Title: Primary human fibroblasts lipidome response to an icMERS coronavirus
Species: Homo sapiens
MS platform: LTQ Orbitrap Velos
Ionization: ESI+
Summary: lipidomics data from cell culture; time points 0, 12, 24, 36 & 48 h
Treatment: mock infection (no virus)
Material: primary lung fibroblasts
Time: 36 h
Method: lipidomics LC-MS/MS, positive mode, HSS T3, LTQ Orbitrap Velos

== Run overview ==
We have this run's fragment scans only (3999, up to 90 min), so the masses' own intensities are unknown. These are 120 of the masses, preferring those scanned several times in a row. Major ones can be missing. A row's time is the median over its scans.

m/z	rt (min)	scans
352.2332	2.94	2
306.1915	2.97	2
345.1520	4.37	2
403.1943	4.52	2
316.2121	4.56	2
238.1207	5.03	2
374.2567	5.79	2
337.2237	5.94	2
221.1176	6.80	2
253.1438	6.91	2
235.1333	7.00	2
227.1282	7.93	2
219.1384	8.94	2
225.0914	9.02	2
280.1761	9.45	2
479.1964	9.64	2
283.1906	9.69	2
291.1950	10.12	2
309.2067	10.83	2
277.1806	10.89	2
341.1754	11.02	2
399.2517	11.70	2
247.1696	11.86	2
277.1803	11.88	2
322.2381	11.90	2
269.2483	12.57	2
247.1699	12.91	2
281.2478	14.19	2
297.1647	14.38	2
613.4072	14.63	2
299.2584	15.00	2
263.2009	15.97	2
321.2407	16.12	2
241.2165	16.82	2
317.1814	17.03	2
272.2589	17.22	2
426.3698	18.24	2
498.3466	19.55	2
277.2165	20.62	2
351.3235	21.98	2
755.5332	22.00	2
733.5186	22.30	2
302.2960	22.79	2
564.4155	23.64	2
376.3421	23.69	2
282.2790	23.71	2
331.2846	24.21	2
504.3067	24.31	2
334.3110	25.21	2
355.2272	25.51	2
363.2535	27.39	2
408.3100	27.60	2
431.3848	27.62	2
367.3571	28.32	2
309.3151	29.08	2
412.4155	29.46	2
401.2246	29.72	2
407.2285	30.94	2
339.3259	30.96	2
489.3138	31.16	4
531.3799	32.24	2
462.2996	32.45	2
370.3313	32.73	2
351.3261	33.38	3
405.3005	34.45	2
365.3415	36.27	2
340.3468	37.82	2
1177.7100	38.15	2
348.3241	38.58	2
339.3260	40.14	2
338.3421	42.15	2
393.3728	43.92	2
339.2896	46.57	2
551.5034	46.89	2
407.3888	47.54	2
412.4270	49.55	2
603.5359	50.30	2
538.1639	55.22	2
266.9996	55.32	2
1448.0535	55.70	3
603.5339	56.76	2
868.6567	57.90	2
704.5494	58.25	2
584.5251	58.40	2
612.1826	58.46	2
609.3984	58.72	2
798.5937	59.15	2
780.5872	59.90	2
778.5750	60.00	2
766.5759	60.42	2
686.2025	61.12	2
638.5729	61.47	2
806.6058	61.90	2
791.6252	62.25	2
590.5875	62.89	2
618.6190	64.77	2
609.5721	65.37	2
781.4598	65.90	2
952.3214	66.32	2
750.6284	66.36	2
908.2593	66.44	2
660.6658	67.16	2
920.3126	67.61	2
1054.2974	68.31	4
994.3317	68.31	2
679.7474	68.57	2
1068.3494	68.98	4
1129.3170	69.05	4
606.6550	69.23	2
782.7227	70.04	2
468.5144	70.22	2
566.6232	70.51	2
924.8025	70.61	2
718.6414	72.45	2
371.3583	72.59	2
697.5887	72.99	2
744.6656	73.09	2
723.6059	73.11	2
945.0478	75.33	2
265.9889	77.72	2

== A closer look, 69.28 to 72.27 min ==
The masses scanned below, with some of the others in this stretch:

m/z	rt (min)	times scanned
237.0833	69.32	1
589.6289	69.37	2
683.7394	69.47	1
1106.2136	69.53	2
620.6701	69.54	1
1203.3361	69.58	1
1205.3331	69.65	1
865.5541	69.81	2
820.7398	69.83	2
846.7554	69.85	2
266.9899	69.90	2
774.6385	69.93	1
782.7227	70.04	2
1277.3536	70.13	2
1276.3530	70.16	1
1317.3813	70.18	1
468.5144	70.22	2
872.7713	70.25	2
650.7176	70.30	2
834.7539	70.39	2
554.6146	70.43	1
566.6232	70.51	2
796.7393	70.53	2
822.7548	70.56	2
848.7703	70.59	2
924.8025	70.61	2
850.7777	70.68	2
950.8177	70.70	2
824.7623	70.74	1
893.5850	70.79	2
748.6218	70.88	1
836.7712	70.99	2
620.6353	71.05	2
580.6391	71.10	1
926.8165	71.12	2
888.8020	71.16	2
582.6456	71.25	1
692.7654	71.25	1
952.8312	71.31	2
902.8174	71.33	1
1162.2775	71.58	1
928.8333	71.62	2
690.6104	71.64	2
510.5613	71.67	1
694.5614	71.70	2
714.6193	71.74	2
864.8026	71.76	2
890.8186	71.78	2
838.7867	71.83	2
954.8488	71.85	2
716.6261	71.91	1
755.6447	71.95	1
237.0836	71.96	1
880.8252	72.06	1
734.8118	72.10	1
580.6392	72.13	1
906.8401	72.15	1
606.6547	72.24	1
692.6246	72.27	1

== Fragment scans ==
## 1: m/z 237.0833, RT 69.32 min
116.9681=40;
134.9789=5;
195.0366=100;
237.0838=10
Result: Likely inorganic or metal-containing ion.

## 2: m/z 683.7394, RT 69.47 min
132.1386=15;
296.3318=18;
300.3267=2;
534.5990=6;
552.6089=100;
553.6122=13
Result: Likely inorganic or metal-containing ion.

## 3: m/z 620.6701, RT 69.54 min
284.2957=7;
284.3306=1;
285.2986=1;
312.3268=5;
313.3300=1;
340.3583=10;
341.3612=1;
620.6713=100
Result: Tentative composition C42H86NO+.
Peak assignments: m/z 620.6713 C42H86NO+ precursor | m/z 340.3583 C22H46NO+ | m/z 312.3268 C20H42NO+ | m/z 284.3306 C19H42N+ | m/z 284.2957 C18H38NO+

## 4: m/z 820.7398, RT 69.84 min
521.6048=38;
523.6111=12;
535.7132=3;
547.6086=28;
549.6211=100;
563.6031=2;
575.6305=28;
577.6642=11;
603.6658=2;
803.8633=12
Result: Ion formula C51H98NO6+; adduct and structure open. Likely class: Glycerolipids. This scan alone may not settle the call.
Peak assignments: m/z 577.6642 C41H85+ | m/z 521.6048 C37H77+

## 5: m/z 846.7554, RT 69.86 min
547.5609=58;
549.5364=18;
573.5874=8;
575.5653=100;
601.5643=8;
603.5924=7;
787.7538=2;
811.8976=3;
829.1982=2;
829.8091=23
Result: Ion formula C53H100NO6+; adduct and structure open. This scan alone may not settle the call.

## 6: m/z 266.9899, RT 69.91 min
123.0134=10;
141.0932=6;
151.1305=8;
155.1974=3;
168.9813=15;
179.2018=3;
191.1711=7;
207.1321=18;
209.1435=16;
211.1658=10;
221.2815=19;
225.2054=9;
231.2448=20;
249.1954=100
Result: Likely inorganic or metal-containing ion. This scan alone may not settle the call.

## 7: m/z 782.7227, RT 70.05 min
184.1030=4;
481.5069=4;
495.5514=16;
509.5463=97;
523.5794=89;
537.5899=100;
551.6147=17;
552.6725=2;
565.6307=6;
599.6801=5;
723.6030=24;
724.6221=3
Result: Ion formula C48H96NO6+; adduct and structure open. This scan alone may not settle the call.

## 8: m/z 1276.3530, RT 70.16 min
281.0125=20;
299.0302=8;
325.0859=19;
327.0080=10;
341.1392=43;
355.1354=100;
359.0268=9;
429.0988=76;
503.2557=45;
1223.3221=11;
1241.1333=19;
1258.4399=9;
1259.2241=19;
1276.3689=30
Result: Likely siloxane background ion. This scan alone may not settle the call.

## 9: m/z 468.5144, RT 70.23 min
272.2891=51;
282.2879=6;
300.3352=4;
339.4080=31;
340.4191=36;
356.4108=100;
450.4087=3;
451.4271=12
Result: Ion formula C31H66NO+; adduct and structure open. This scan alone may not settle the call. Much of the strong signal is not assigned to this ion.

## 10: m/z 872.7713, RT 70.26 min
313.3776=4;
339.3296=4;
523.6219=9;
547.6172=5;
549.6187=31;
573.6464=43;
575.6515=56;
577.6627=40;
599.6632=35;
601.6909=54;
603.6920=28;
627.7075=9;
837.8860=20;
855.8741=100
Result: Tentative composition C55H102NO6+.

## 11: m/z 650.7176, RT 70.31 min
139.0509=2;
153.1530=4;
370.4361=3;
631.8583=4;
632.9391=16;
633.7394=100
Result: Likely inorganic or metal-containing ion. This scan alone may not settle the call.

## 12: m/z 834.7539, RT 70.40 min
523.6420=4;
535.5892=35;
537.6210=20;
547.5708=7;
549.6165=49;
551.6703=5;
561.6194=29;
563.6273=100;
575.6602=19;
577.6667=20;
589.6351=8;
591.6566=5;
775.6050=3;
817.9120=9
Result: Tentative composition C52H100NO6+.

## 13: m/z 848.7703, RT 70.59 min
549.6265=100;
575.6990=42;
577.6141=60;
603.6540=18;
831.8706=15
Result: Tentative composition C53H102NO6+.

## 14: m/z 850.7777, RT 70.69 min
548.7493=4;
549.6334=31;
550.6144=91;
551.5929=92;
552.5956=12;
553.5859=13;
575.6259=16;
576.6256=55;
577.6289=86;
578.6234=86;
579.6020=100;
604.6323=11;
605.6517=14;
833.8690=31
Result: Tentative composition C53H102NO6+. What was isolated is the M+2 isotope of that ion.

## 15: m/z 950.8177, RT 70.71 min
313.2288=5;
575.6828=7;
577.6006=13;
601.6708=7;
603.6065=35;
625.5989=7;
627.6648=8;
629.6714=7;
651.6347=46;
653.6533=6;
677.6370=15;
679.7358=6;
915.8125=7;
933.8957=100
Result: Tentative composition C61H108NO6+.

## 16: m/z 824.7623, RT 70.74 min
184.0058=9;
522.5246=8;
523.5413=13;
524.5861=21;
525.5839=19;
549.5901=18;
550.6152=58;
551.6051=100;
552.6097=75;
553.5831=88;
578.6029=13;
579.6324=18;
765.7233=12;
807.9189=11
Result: Tentative composition C51H100NO6+. What was isolated is the M+2 isotope of that ion.

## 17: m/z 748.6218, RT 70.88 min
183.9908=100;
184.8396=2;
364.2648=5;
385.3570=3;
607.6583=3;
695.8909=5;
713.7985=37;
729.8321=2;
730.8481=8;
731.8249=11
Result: Tentative composition C42H87NO7P+. This scan alone may not settle the call.

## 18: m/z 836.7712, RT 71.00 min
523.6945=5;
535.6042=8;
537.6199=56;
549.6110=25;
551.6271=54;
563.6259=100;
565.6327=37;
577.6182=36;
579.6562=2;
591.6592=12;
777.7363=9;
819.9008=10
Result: Ion formula C52H102NO6+; adduct and structure open. This scan alone may not settle the call.

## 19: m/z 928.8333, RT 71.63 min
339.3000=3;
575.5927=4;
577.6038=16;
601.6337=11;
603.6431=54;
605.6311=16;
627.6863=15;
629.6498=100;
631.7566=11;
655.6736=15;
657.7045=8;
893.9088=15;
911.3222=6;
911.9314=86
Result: Tentative composition C59H110NO6+. This scan alone may not settle the call.

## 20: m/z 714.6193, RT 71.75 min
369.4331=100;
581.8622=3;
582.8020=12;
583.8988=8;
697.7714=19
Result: Ion formula C49H80NO2+; adduct and structure open. This scan alone may not settle the call. Much of the strong signal is not assigned to this ion.

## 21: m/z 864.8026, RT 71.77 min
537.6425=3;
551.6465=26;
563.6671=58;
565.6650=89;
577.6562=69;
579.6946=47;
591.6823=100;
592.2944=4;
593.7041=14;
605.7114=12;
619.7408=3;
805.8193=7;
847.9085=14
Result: Tentative composition C54H106NO6+.

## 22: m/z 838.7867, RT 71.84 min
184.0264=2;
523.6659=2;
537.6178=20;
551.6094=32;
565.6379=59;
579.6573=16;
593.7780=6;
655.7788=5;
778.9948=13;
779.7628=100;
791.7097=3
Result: Tentative composition C52H104NO6+.

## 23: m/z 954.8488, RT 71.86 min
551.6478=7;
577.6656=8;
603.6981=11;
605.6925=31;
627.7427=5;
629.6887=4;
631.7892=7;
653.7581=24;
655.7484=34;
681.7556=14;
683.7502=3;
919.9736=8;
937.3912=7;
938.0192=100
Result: Tentative composition C61H112NO6+.

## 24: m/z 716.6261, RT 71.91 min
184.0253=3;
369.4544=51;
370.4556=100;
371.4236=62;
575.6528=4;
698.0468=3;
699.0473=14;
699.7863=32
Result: Tentative composition C49H80NO2+. What was isolated is the M+2 isotope of that ion.

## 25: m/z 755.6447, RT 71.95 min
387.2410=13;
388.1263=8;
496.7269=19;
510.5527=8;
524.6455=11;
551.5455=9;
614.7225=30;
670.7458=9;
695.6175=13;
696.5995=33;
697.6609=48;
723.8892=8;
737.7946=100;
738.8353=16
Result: Tentative composition C44H88N2O5P+. This scan alone may not settle the call.

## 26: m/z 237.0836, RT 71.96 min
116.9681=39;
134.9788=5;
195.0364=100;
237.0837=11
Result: Likely inorganic or metal-containing ion.

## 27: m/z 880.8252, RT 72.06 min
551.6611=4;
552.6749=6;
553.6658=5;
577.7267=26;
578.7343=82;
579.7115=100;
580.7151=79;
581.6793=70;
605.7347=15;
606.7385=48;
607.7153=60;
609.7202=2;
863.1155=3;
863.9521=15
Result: Tentative composition C55H108NO6+. What was isolated is the M+2 isotope of that ion.

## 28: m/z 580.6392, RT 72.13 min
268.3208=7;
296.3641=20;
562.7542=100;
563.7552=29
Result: Tentative composition C39H82NO+.

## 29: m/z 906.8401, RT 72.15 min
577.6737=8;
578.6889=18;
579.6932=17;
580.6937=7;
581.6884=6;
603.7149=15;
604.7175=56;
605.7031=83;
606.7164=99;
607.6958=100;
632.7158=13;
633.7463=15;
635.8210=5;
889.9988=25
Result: Ion formula C57H110NO6+; adduct and structure open. What was isolated is the M+2 isotope of that ion.

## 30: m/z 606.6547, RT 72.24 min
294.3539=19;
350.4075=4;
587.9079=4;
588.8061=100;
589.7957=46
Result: Likely inorganic or metal-containing ion. This scan alone may not settle the call.

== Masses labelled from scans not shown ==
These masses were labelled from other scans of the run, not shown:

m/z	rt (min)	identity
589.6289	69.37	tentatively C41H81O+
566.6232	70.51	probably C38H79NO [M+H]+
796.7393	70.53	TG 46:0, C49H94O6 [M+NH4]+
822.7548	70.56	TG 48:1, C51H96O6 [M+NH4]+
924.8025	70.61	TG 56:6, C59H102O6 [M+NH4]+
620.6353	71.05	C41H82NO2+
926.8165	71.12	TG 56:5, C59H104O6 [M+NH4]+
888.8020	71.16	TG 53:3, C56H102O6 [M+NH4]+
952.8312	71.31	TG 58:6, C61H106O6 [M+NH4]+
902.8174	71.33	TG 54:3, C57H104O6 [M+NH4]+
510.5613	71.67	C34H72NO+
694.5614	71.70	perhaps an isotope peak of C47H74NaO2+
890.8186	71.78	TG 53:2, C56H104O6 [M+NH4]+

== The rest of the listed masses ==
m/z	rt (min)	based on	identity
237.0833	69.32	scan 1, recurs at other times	probably an inorganic or metal-containing ion (perhaps background, or a peak's tail)
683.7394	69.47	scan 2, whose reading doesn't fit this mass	unknown
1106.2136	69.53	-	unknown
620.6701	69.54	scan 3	tentatively C42H86NO+
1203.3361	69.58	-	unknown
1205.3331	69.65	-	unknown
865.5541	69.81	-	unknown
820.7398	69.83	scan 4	probably C51H98NO6+
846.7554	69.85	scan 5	probably C53H100NO6+
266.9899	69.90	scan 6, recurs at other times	probably an inorganic or metal-containing ion (perhaps background, or a peak's tail)
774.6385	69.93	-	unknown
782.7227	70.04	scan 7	probably C48H96NO6+
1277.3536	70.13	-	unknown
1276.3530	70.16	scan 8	probably a siloxane background ion
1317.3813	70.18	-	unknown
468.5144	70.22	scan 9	probably C31H66NO+ (the spectrum may be mixed)
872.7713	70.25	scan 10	tentatively C55H102NO6+
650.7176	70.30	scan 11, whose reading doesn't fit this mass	unknown
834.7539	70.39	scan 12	tentatively C52H100NO6+
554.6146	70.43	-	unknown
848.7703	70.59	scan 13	tentatively C53H102NO6+
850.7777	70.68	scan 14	perhaps an isotope peak of C53H102NO6+
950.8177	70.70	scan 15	tentatively C61H108NO6+
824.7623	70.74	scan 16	perhaps an isotope peak of C51H100NO6+
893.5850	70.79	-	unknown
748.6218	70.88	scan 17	tentatively C42H87NO7P+
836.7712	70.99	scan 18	probably C52H102NO6+
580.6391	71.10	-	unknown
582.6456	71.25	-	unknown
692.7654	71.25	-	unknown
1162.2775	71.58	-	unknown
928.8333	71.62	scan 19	tentatively C59H110NO6+
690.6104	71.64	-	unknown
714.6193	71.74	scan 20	probably C49H80NO2+ (the spectrum may be mixed)
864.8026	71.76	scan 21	tentatively C54H106NO6+
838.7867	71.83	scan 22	tentatively C52H104NO6+
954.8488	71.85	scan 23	tentatively C61H112NO6+
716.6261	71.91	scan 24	perhaps an isotope peak of C49H80NO2+
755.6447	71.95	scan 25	tentatively C44H88N2O5P+
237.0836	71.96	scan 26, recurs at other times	probably an inorganic or metal-containing ion (perhaps background, or a peak's tail)
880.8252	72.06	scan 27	perhaps an isotope peak of C55H108NO6+
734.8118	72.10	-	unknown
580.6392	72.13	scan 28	tentatively C39H82NO+
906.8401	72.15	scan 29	perhaps an isotope peak of C57H110NO6+
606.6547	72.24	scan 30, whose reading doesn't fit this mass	unknown
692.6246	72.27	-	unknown